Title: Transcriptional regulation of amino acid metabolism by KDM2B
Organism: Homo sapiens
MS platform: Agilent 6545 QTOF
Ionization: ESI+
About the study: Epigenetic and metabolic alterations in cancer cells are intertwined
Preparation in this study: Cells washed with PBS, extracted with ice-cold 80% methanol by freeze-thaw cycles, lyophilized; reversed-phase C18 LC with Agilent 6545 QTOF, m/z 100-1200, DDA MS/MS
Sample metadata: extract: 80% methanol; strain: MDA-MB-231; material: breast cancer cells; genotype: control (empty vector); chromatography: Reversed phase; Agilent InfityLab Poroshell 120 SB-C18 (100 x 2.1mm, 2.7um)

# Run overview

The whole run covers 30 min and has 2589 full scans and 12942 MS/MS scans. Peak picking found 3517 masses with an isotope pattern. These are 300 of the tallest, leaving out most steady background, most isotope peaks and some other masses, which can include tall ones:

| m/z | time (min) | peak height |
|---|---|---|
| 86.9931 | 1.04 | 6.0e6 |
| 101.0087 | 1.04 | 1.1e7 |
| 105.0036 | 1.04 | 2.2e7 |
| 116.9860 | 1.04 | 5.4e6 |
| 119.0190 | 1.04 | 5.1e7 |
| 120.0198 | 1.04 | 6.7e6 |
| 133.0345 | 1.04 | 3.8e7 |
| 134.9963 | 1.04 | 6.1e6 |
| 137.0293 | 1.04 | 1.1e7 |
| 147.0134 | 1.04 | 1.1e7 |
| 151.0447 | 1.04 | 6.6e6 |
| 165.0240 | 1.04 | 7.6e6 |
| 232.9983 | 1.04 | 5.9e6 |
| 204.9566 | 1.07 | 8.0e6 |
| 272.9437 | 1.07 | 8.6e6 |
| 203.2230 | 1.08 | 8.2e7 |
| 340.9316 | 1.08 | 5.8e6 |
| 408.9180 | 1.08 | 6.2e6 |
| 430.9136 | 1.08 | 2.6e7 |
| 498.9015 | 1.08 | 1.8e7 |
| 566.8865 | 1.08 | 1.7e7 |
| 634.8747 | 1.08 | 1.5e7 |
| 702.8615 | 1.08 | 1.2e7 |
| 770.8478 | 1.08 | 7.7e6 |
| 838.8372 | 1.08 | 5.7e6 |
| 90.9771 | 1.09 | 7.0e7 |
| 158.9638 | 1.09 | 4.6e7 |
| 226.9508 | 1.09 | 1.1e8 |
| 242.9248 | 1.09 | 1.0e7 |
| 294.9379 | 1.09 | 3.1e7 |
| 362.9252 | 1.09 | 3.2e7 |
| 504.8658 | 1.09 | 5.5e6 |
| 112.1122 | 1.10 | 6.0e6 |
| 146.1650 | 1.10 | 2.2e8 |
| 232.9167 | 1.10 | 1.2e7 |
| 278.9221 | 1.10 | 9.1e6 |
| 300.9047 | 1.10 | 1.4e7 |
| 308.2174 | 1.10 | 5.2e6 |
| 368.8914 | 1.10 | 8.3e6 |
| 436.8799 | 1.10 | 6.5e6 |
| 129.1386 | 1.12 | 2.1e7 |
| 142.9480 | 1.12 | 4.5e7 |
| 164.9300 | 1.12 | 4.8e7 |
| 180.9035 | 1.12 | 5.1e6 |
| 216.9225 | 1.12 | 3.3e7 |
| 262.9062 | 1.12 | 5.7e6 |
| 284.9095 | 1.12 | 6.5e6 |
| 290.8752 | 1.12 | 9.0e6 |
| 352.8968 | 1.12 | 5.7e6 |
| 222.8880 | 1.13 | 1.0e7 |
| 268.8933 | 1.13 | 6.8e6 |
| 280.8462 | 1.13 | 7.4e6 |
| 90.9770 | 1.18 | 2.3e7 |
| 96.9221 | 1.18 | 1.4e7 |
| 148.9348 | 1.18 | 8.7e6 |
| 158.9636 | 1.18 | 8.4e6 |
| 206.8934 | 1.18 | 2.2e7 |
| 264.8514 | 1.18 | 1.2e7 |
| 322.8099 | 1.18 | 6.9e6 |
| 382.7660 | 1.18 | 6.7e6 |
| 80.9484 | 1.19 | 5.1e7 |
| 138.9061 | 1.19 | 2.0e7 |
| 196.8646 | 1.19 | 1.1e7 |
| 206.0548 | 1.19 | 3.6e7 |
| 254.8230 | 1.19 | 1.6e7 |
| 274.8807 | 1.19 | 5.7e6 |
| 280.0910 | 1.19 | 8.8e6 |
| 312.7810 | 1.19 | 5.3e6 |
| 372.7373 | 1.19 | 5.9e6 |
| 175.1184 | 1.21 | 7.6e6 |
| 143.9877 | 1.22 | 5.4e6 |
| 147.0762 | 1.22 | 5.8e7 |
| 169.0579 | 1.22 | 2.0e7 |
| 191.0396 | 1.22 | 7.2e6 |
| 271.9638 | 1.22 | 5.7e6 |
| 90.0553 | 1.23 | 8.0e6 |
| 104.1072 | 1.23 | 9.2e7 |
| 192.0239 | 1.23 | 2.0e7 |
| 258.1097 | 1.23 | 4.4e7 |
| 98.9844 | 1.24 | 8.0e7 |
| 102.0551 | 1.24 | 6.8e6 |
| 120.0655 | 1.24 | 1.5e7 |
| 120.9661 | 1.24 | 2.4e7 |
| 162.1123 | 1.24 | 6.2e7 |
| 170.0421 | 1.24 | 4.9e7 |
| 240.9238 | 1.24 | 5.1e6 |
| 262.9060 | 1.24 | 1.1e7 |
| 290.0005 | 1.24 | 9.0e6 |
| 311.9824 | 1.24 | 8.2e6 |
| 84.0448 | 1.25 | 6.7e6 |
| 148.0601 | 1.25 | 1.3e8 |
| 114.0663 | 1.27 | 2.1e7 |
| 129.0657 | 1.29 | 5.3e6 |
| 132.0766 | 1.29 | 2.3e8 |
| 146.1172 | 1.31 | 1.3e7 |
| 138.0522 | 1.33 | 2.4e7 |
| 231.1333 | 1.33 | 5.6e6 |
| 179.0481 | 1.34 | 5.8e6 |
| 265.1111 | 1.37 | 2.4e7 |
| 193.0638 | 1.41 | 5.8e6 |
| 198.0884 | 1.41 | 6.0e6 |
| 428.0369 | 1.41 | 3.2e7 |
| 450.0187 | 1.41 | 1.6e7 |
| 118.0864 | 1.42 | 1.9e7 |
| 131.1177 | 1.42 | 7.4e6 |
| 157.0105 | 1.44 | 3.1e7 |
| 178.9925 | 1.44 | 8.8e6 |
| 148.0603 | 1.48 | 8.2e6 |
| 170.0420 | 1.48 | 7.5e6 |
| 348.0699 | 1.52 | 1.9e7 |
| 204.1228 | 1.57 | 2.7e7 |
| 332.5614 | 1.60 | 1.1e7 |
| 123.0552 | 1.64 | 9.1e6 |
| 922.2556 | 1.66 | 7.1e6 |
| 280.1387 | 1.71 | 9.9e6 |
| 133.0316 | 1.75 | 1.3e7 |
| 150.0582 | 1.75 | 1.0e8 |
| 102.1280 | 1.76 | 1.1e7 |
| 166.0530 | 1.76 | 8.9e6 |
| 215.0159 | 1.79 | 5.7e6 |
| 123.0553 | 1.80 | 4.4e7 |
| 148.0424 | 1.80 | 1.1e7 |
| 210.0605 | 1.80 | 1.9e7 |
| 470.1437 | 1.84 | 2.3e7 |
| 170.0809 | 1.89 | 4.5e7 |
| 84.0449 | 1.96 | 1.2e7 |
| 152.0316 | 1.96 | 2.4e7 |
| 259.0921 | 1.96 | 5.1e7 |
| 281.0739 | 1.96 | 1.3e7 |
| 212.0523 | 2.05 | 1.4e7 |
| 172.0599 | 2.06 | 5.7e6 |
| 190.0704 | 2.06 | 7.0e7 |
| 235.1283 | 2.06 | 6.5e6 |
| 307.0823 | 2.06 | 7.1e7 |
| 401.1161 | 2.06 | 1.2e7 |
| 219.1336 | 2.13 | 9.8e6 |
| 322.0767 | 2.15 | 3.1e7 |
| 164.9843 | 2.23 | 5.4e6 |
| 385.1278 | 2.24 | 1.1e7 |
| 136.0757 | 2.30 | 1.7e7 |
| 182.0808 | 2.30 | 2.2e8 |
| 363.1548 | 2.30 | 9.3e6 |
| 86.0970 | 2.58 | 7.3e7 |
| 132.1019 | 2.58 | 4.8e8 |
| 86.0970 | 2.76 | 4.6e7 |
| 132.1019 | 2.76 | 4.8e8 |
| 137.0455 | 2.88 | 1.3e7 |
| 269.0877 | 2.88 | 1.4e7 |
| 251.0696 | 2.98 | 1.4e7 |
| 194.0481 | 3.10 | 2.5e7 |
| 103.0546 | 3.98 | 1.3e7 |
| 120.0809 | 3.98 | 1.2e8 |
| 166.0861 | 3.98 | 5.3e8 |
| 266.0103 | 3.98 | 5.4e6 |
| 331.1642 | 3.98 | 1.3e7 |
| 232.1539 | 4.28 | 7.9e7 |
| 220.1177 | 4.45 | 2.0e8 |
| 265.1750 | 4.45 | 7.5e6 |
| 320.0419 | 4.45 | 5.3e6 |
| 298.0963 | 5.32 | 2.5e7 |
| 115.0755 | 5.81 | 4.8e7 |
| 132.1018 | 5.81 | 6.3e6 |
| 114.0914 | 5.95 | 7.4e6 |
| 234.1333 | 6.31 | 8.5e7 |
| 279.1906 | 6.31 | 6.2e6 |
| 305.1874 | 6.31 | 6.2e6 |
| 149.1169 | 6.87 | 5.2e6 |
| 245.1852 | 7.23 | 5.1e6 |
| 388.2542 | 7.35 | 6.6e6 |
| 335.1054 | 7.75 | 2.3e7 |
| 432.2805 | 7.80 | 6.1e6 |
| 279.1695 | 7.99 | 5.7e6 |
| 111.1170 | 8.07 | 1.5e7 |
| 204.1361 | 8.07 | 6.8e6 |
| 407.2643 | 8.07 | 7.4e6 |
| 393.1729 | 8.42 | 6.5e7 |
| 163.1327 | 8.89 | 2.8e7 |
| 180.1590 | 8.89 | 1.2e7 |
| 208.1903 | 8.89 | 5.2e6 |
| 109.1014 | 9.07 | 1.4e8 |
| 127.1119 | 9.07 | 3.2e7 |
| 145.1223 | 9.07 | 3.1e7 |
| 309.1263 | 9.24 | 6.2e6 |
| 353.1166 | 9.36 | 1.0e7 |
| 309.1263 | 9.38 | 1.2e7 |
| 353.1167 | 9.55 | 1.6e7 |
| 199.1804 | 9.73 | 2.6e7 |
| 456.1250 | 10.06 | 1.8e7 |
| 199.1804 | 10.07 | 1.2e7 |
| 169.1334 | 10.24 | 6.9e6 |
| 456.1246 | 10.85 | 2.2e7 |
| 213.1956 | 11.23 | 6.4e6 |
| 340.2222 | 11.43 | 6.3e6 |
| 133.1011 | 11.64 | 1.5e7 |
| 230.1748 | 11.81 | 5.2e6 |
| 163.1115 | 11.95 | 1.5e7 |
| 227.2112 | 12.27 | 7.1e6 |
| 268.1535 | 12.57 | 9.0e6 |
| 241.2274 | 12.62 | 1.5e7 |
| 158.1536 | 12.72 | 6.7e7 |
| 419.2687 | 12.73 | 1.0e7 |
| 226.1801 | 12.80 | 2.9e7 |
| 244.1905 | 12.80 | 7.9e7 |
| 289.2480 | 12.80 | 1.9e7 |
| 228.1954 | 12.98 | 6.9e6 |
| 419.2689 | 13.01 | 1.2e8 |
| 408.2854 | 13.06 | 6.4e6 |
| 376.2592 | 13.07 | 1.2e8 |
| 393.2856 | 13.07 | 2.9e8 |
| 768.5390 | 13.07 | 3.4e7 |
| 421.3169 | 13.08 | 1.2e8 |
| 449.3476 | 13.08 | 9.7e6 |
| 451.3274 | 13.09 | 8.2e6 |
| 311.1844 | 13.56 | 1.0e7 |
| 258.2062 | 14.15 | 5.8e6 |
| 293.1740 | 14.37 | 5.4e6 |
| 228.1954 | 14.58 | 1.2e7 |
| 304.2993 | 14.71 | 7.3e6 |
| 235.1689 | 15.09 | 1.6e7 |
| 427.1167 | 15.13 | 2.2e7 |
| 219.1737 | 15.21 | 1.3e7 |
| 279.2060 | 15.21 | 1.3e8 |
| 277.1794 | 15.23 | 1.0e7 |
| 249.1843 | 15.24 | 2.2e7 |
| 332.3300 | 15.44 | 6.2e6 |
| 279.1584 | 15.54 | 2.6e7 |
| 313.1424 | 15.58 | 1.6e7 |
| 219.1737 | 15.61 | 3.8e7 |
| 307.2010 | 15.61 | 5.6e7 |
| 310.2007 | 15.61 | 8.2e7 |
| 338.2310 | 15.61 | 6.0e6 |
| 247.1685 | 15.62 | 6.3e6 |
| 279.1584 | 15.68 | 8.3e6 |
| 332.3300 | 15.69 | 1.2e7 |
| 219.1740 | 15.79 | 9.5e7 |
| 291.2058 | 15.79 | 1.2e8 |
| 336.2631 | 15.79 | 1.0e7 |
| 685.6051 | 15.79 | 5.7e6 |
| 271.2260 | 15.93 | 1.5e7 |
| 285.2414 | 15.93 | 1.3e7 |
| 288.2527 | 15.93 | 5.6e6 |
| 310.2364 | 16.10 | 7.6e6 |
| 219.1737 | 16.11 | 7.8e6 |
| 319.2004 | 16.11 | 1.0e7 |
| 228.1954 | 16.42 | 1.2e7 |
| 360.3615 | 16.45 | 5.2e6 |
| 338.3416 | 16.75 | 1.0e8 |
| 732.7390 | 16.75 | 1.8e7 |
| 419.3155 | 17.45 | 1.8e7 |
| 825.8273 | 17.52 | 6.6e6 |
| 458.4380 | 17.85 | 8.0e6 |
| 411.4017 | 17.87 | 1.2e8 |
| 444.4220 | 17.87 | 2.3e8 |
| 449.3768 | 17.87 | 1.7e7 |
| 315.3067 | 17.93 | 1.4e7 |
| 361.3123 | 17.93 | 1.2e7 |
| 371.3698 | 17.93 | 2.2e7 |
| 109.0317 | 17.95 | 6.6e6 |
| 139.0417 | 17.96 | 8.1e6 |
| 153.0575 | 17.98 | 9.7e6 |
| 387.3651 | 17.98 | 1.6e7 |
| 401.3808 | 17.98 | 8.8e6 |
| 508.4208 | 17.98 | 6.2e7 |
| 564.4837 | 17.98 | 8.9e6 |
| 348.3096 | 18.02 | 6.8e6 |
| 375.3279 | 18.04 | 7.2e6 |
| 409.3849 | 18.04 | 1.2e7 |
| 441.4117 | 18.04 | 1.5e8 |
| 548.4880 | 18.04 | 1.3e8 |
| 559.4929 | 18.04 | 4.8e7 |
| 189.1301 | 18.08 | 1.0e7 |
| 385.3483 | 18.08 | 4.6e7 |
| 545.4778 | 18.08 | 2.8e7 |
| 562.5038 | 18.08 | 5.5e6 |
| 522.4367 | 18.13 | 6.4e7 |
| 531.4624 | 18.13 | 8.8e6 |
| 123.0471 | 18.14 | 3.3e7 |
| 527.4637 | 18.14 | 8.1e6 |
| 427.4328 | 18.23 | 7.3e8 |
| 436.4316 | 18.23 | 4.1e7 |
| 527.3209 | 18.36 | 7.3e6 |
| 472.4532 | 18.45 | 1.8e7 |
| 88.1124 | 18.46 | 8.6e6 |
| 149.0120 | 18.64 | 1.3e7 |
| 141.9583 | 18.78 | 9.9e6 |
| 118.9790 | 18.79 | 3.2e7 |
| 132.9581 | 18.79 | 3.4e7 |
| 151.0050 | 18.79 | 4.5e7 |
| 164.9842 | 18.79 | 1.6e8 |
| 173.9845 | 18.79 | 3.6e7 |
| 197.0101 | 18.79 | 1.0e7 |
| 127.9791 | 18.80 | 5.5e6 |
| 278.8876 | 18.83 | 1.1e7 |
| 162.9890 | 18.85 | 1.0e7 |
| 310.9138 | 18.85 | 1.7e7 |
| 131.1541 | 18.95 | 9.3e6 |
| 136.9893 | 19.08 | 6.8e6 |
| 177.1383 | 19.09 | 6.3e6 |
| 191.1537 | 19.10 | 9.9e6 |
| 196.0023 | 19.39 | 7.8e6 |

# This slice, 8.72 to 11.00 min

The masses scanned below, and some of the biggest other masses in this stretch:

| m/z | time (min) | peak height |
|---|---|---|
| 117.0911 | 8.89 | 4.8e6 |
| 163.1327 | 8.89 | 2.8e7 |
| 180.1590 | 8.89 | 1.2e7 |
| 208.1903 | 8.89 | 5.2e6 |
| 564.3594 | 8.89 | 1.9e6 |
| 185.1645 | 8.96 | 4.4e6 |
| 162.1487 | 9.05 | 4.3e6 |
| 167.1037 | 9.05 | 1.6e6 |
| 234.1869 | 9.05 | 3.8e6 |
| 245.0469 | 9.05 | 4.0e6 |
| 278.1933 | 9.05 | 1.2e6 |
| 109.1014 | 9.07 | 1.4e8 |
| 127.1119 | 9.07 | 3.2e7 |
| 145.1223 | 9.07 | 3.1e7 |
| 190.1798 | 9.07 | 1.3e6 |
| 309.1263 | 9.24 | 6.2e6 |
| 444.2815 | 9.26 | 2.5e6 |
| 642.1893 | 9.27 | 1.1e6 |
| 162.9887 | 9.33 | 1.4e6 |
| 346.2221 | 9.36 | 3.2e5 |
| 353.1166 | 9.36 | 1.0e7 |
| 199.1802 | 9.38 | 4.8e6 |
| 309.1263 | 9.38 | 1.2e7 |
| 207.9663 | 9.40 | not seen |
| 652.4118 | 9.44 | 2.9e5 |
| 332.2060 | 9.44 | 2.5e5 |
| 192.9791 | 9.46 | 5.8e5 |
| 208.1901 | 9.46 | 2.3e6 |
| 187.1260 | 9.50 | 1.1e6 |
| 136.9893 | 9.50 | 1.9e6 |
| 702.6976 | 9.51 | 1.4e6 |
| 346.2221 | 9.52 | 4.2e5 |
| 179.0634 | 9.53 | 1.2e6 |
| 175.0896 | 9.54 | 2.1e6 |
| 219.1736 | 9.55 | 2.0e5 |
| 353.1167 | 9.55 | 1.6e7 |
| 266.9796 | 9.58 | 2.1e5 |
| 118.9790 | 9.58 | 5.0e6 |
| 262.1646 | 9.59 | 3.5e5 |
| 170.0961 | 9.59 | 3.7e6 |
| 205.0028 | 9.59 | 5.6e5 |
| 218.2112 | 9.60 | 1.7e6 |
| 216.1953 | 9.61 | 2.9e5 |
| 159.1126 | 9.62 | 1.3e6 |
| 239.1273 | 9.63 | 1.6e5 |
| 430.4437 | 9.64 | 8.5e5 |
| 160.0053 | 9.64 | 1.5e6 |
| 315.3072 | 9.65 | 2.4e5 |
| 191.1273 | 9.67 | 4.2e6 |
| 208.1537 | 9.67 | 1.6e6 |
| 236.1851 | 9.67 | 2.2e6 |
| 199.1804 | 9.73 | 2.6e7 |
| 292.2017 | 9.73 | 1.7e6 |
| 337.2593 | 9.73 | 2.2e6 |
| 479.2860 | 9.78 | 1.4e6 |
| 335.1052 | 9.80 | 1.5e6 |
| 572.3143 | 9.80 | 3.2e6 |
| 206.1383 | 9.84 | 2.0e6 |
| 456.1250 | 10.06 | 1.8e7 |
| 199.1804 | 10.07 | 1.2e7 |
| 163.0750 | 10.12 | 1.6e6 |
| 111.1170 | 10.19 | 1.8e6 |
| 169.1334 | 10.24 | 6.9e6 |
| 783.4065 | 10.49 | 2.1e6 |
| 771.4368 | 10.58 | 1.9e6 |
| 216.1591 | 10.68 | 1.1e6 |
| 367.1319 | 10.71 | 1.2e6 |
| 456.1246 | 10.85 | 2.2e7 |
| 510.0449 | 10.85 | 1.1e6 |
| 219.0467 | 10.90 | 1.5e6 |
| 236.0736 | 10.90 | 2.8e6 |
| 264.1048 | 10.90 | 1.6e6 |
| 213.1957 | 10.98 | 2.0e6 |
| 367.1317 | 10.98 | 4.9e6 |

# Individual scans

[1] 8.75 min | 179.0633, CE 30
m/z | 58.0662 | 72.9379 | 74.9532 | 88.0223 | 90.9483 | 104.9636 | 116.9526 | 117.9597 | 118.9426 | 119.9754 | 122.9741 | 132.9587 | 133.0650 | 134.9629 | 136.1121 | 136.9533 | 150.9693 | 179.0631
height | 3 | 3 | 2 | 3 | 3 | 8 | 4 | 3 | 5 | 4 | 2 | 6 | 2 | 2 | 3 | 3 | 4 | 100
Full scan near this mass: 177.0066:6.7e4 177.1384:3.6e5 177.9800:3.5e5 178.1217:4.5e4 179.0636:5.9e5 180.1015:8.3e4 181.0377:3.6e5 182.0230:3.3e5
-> Reads as inorganic or metal-containing ion. This scan alone may not settle the call. (p = 0.78)

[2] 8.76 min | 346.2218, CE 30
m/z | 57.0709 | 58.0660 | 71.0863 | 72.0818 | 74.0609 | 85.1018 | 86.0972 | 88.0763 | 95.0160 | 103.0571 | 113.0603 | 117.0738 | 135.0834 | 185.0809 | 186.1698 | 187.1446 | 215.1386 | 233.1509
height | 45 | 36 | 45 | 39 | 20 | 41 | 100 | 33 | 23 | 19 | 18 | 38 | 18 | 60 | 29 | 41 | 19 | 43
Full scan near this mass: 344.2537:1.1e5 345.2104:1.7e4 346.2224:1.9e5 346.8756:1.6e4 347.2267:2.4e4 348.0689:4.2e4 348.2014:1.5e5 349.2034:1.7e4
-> Ion formula probably C17H32NO6+. This scan alone may not settle the call. (p = 0.78).
Peak formulas, by exact mass:
- 57.0709 C4H9+
- 71.0863 C5H11+
- 85.1018 C6H13+
- 113.0603 C6H9O2+
- 185.0809 C9H13O4+

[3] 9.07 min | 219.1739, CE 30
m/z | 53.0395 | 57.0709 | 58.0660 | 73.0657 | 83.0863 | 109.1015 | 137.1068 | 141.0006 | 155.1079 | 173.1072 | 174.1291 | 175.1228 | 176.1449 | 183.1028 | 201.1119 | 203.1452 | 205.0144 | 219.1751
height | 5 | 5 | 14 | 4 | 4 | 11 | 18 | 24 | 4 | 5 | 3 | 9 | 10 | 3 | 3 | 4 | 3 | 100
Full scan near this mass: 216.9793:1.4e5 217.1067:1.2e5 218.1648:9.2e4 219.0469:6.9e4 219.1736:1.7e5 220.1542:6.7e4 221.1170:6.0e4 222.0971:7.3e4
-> Ion formula probably C15H23O+.

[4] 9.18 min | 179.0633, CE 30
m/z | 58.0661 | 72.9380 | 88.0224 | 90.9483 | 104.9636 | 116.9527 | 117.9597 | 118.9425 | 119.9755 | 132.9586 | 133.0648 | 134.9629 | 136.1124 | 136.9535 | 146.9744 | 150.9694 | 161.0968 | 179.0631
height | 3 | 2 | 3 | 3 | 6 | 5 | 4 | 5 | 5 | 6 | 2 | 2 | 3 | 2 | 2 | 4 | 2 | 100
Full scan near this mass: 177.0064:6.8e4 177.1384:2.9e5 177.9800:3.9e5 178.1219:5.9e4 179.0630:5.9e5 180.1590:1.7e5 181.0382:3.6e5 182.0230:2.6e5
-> Reads as inorganic or metal-containing ion. This scan alone may not settle the call. (p = 0.78)

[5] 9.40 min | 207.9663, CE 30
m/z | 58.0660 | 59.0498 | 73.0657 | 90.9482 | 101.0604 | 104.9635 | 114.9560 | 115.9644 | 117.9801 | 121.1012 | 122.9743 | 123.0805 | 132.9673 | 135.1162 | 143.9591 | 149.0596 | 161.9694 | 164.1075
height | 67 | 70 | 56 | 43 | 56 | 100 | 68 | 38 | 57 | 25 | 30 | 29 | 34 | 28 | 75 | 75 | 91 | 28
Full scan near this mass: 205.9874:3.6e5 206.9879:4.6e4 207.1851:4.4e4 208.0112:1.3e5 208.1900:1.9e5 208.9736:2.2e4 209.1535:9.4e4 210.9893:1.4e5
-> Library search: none. Formula: undetermined.

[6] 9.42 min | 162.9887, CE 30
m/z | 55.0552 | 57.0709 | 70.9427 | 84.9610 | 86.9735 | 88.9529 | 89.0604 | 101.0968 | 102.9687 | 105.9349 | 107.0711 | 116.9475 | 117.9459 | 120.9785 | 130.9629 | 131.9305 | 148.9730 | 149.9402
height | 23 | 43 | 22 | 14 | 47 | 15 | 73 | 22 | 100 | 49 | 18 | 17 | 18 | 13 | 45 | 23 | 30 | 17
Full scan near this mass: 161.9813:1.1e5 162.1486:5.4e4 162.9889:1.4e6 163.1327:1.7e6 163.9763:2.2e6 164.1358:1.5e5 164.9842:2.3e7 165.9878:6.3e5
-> Reads as inorganic or metal-containing ion. (p = 0.80) The spectrum may be mixed.

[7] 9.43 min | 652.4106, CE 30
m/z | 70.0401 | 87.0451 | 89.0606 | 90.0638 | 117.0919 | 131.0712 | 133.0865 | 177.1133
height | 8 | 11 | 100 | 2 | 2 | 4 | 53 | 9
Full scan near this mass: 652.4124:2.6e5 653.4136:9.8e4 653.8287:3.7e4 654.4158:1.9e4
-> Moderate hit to HO-PEG14-OH, OCCOCCOCCOCCOCCOCCOCCOCCOCCOCCOCCOCCOCCOCCO; C28H58O15 as [M+NH4]+. The formula is firmer than the structure.
Peak formulas, by exact mass:
- 87.0451 C4H7O2+
- 89.0606 C4H9O2+
- 117.0919 C6H13O2+
- 131.0712 C6H11O3+
- 133.0865 C6H13O3+
- 177.1133 C8H17O4+

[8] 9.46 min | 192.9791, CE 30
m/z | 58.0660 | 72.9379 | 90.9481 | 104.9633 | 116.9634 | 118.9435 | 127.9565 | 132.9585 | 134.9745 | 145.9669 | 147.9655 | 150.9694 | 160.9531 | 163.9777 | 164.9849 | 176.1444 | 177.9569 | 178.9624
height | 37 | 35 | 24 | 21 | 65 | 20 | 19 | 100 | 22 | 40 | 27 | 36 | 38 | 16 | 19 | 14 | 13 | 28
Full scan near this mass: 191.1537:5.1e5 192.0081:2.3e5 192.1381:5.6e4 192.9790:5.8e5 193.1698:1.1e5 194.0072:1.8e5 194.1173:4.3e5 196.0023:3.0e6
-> Reads as inorganic or metal-containing ion. (p = 0.80)

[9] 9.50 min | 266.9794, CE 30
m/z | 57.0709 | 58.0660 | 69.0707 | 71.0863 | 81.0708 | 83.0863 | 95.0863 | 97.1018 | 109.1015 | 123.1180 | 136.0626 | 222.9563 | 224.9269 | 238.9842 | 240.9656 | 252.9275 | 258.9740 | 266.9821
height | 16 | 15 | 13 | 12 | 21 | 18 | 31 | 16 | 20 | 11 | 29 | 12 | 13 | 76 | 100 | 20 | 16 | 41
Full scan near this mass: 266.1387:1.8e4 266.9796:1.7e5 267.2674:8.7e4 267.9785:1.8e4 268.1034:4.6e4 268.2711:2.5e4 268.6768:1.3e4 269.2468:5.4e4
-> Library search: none. Formula: undetermined.

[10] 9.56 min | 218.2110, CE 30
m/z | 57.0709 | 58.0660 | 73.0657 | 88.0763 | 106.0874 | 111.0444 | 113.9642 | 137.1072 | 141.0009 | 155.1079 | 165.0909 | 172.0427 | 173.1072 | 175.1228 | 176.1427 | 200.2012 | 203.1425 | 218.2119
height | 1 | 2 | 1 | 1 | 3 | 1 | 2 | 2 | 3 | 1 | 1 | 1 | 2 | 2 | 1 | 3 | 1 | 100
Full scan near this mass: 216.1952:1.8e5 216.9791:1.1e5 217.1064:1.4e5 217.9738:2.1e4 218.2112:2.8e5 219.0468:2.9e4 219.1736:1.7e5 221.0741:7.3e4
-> The ion is C12H28NO2+.

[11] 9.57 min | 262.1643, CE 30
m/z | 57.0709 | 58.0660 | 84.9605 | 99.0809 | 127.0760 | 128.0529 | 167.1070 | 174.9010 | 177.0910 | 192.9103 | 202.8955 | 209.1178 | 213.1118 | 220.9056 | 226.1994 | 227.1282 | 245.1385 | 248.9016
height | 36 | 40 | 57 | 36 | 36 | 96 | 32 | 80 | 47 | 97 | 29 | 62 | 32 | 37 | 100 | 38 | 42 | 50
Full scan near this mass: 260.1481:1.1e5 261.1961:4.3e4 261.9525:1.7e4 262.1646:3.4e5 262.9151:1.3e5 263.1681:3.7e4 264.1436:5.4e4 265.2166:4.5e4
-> The ion is C12H24NO5+.

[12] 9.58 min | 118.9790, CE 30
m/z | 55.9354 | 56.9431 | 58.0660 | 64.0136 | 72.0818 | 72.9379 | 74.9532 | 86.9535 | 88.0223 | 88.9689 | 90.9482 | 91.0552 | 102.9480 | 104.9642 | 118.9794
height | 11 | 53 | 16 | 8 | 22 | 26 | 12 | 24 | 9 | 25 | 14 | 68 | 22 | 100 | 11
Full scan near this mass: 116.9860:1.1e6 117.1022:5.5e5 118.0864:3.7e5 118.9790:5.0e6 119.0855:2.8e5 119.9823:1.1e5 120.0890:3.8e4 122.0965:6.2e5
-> Reads as inorganic or metal-containing ion. This scan alone may not settle the call. (p = 0.78)

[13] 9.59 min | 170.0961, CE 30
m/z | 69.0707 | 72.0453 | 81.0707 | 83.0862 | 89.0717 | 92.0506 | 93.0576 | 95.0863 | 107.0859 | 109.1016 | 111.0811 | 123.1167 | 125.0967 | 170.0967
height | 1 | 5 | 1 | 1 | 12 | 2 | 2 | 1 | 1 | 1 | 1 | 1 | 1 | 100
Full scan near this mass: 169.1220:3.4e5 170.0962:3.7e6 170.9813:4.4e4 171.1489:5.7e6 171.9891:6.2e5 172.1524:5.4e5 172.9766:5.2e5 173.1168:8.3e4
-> The ion is C12H12N+.

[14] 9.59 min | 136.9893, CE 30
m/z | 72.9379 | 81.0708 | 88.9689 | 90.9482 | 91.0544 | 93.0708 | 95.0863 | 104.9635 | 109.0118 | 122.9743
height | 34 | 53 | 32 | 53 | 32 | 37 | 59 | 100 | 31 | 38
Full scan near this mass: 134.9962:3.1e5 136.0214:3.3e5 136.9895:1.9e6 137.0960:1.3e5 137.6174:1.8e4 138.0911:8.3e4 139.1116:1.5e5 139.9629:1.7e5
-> Reads as iron adduct ion (FeC2H9O3+). (p = 0.97)

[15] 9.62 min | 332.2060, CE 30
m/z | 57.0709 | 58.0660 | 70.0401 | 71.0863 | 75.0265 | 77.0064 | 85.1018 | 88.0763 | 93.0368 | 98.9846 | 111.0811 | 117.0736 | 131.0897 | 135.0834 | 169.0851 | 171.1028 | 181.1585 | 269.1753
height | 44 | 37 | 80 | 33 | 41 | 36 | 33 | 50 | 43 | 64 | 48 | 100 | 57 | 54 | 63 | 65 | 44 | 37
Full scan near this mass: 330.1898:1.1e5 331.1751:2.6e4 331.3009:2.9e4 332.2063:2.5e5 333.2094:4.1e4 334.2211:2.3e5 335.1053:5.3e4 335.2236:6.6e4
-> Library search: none. Formula: undetermined. By mass alone: 111.0811 C7H11O+, 88.0763 C4H10NO+, 85.1018 C6H13+, 71.0863 C5H11+, 70.0401 C2H4N3+.

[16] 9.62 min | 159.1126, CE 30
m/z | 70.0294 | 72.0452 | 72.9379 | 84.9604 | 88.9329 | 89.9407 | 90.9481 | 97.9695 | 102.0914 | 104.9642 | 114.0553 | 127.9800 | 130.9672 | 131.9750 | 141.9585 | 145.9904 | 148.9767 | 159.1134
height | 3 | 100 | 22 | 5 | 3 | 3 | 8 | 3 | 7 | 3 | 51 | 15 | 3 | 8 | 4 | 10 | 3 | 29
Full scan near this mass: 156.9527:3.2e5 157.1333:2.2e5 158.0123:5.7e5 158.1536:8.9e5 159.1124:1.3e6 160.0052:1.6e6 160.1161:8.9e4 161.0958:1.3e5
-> [M+H]+ of C7H14N2O2; best candidate, uncertain: N,N-dimethylmorpholine-4-carboxamide, CN(C)C(=O)N1CCOCC1. (p = 0.55).
Peak formulas, by exact mass:
- 72.0452 C3H6NO+
- 102.0914 C5H12NO+
- 114.0553 C5H8NO2+
- 159.1134 precursor
Structure candidates for C7H14N2O2 [M+H]+, most likely first:
- 0.55 N,N-dimethylmorpholine-4-carboxamide, CN(C)C(=O)N1CCOCC1
- 0.45 other

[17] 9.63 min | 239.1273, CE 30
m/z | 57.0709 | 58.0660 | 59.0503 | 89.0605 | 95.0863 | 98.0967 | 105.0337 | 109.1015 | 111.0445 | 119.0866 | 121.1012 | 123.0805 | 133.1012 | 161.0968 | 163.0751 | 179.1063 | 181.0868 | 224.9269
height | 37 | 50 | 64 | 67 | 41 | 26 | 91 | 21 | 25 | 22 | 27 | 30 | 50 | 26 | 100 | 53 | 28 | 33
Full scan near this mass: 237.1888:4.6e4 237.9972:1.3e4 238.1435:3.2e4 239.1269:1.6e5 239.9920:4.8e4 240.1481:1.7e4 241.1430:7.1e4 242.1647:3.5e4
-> Likely formula C13H18O4 ([M+H]+, ion C13H19O4+). (p = 0.98).
Peak formulas, by exact mass:
- 57.0709 C4H9+
- 59.0503 C3H7O+
- 89.0605 C4H9O2+
- 95.0863 C7H11+
- 105.0337 C7H5O+
- 109.1015 C8H13+
- 111.0445 C6H7O2+
- 119.0866 C9H11+
- 121.1012 C9H13+
- 123.0805 C8H11O+
- 133.1012 C10H13+
- 161.0968 C11H13O+
- 163.0751 C10H11O2+
- 181.0868 C10H13O3+

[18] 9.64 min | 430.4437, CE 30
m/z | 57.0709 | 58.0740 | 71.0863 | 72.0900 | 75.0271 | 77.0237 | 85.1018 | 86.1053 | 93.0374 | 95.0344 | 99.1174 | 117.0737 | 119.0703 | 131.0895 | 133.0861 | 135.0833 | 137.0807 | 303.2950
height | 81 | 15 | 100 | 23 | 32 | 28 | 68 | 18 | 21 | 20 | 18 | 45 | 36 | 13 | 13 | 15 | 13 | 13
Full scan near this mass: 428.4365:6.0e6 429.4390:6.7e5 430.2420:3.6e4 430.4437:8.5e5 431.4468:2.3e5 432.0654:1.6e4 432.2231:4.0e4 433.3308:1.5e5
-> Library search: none. Formula: undetermined. By mass alone: 133.0861 C6H13O3+, 119.0703 C5H11O3+, 99.1174 C7H15+, 85.1018 C6H13+, 77.0237 C2H5O3+, 71.0863 C5H11+.

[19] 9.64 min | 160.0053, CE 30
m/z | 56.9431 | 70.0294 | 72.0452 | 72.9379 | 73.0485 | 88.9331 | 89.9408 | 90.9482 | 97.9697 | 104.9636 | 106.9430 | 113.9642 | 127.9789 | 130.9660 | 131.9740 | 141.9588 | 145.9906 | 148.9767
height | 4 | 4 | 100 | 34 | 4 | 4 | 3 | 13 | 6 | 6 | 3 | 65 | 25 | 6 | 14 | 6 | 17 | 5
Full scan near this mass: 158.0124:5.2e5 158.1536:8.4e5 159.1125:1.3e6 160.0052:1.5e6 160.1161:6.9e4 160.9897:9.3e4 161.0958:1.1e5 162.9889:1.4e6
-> Reads as inorganic or metal-containing ion. (p = 0.80)

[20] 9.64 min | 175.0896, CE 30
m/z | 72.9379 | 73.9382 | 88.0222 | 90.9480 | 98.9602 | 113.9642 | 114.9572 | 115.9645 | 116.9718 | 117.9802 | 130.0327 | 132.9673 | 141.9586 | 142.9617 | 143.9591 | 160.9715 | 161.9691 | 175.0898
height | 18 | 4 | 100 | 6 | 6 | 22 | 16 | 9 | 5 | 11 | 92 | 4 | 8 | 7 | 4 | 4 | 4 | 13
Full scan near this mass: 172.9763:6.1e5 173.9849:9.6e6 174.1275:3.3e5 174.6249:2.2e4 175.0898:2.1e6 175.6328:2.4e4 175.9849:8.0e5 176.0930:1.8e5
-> [M+H]+ of C7H14N2OS; best candidate, uncertain: N,N-dimethylmorpholine-4-carbothioamide, CN(C)C(=S)N1CCOCC1. (p = 0.54).
Peak formulas, by exact mass:
- 88.0222 C3H6NS+
- 130.0327 C5H8NOS+
- 175.0898 precursor
Structure candidates for C7H14N2OS [M+H]+, most likely first:
- 0.54 N,N-dimethylmorpholine-4-carbothioamide, CN(C)C(=S)N1CCOCC1
- 0.46 other

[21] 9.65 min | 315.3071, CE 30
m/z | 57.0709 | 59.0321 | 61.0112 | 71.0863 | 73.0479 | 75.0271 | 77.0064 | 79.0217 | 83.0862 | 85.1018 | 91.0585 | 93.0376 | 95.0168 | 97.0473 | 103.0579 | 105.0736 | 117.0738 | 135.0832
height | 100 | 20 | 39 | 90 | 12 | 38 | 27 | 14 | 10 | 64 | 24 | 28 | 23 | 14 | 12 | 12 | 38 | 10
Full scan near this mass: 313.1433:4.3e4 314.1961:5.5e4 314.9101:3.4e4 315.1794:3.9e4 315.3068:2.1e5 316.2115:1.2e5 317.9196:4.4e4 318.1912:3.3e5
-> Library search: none. Formula: undetermined. By mass alone: 85.1018 C6H13+, 83.0862 C6H11+, 71.0863 C5H11+.

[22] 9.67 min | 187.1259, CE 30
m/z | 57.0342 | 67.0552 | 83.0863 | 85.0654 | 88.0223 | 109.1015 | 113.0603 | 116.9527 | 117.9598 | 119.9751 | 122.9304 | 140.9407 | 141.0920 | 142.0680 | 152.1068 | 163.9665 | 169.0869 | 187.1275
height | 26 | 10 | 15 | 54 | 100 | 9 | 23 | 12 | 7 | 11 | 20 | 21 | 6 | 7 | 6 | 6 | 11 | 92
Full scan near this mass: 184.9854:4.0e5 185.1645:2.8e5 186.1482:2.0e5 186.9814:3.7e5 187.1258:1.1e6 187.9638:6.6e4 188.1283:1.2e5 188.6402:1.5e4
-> Ion formula probably C9H19N2S+.

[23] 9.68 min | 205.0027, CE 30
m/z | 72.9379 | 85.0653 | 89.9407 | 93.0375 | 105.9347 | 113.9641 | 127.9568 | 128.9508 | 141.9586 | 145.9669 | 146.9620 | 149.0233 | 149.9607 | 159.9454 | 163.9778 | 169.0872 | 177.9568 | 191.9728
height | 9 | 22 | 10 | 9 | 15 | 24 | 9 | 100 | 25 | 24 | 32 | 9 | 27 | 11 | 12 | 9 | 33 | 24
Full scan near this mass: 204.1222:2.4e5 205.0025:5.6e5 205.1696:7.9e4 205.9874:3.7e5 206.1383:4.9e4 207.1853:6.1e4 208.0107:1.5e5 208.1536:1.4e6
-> Reads as inorganic or metal-containing ion. (p = 0.80)

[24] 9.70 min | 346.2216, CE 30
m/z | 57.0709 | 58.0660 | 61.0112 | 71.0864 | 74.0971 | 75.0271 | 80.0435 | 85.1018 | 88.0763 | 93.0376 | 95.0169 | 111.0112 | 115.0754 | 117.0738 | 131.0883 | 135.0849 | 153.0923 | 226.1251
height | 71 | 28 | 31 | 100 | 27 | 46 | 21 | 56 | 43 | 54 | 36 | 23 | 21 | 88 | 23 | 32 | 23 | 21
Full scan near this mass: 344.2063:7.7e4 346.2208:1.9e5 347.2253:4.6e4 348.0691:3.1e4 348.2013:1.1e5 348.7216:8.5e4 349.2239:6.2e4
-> Ion formula probably C17H32NO6+. This scan alone may not settle the call. Some main peaks are unassigned, so the spectrum may be mixed.

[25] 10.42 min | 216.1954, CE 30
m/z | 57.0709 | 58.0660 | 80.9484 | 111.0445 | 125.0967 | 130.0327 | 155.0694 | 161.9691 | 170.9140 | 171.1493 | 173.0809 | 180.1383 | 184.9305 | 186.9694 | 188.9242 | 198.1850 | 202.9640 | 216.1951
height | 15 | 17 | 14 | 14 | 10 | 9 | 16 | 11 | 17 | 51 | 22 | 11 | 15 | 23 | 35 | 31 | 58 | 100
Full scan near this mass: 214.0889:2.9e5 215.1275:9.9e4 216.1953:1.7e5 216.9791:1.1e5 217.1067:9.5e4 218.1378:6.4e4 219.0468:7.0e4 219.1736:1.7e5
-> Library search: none. Formula: undetermined. Losses from the precursor: H2O to 198.1850.

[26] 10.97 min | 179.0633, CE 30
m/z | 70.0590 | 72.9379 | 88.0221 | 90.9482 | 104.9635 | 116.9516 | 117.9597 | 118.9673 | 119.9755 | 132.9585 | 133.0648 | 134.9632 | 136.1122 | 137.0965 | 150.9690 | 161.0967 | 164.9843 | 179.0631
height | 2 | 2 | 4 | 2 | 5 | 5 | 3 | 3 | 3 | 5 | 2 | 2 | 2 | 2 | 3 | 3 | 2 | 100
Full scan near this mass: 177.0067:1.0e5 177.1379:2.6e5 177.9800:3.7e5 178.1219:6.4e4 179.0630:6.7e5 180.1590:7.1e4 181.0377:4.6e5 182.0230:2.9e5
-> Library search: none. Formula: undetermined.

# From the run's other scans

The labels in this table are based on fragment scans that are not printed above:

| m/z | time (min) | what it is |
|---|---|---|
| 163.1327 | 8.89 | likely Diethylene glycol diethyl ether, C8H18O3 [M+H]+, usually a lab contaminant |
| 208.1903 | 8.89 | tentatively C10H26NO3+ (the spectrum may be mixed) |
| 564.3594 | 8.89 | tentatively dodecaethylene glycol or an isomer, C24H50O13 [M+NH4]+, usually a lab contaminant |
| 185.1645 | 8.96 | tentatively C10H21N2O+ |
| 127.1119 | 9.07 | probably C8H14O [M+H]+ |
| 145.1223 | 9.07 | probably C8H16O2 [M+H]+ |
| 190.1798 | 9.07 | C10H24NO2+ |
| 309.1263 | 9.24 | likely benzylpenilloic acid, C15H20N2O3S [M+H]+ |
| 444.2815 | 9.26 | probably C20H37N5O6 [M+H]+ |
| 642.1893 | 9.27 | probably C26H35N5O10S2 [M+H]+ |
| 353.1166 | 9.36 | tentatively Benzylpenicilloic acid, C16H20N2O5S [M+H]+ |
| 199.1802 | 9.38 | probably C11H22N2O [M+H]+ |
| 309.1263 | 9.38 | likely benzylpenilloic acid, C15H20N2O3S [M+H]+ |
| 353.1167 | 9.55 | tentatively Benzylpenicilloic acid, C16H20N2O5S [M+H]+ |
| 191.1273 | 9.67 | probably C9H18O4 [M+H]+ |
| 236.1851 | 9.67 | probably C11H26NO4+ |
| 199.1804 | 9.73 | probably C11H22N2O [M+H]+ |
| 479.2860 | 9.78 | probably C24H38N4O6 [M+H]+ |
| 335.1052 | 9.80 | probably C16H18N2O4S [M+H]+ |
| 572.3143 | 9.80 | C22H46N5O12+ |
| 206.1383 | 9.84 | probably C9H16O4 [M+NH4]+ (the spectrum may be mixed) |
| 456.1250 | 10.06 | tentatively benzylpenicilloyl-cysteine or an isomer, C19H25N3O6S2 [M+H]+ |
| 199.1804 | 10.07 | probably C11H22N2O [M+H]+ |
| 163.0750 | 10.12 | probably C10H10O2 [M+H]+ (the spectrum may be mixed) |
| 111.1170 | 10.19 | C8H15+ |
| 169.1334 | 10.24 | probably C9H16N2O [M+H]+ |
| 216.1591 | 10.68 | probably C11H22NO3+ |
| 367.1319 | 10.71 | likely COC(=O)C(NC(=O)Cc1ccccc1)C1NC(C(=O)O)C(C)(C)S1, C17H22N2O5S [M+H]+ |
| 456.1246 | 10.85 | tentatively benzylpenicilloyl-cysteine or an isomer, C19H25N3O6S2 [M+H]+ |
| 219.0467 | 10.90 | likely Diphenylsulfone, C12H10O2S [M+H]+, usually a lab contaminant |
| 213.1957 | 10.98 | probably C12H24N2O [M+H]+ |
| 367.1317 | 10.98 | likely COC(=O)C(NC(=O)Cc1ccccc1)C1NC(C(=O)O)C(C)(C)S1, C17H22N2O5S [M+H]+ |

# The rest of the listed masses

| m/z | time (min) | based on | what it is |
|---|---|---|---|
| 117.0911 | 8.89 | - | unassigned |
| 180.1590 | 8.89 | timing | probably [M+NH4]+ of the molecule that gives 163.1327 (likely Diethylene glycol diethyl ether), usually a lab contaminant |
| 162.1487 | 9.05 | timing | probably [M+NH4]+ of the molecule that gives 145.1223 (C8H16O2) |
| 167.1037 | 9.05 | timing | probably [M+Na]+ of the molecule that gives 145.1223 (C8H16O2) |
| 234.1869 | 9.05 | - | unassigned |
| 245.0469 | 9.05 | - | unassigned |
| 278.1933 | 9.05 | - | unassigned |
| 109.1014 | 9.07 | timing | probably [M+H-2H2O]+ of the molecule that gives 145.1223 (C8H16O2) |
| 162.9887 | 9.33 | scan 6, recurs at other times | probably an inorganic or metal-containing ion (perhaps background, or a peak's tail) |
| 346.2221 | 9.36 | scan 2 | tentatively C17H32NO6+ |
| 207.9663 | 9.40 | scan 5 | unassigned |
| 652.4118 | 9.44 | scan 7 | tentatively HO-PEG14-OH or an isomer, C28H58O15 [M+NH4]+, usually a lab contaminant |
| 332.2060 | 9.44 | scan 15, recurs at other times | unassigned (perhaps background, or a peak's tail) |
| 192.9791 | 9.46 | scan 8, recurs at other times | probably an inorganic or metal-containing ion (perhaps background, or a peak's tail) |
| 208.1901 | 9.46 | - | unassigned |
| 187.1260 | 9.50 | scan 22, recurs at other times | tentatively C9H19N2S+ (perhaps background, or a peak's tail) |
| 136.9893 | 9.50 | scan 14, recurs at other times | probably an iron adduct ion (perhaps background, or a peak's tail) |
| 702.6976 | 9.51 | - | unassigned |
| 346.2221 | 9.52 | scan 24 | tentatively C17H32NO6+ (the spectrum may be mixed) |
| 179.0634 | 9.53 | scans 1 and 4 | probably an inorganic or metal-containing ion |
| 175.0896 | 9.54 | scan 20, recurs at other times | tentatively N,N-dimethylmorpholine-4-carbothioamide, C7H14N2OS [M+H]+ (perhaps background, or a peak's tail) |
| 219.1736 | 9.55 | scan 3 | tentatively C15H23O+ |
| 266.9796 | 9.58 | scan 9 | unassigned |
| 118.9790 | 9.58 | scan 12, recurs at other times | probably an inorganic or metal-containing ion (perhaps background, or a peak's tail) |
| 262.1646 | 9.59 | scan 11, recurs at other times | probably C12H24NO5+ (perhaps background, or a peak's tail) |
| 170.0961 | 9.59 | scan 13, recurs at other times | probably C12H12N+ (perhaps background, or a peak's tail) |
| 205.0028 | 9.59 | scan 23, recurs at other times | probably an inorganic or metal-containing ion (perhaps background, or a peak's tail) |
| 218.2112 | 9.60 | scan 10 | probably C12H28NO2+ |
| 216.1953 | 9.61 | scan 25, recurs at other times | unassigned (perhaps background, or a peak's tail) |
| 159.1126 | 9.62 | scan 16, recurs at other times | tentatively N,N-dimethylmorpholine-4-carboxamide, C7H14N2O2 [M+H]+ (perhaps background, or a peak's tail) |
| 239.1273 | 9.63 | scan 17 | probably C13H18O4 [M+H]+ |
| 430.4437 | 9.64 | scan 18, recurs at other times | unassigned (perhaps background, or a peak's tail) |
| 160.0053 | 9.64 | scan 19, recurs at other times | probably an inorganic or metal-containing ion (perhaps background, or a peak's tail) |
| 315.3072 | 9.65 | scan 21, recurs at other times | unassigned (perhaps background, or a peak's tail) |
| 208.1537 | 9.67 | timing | probably [M+NH4]+ of the molecule that gives 191.1273 (C9H18O4) |
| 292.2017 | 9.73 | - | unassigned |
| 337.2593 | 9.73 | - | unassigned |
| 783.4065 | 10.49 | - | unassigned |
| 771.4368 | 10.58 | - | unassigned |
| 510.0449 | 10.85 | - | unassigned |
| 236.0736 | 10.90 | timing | probably [M+NH4]+ of the molecule that gives 219.0467 (likely Diphenylsulfone), usually a lab contaminant |
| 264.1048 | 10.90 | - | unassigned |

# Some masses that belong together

- At 8.89 min, 2 masses probably come from one molecule, likely Diethylene glycol diethyl ether (C8H18O3), usually a lab contaminant: 163.1327 [M+H]+ and 180.1590 [M+NH4]+.
- At 9.07 min, 4 masses probably come from one molecule, C8H16O2: 145.1223 [M+H]+, 167.1037 [M+Na]+, 162.1487 [M+NH4]+ and 109.1014 [M+H-2H2O]+.
- At 9.67 min, 2 masses probably come from one molecule, C9H18O4: 191.1273 [M+H]+ and 208.1537 [M+NH4]+.
- At 10.90 min, 2 masses probably come from one molecule, likely Diphenylsulfone (C12H10O2S), usually a lab contaminant: 219.0467 [M+H]+ and 236.0736 [M+NH4]+.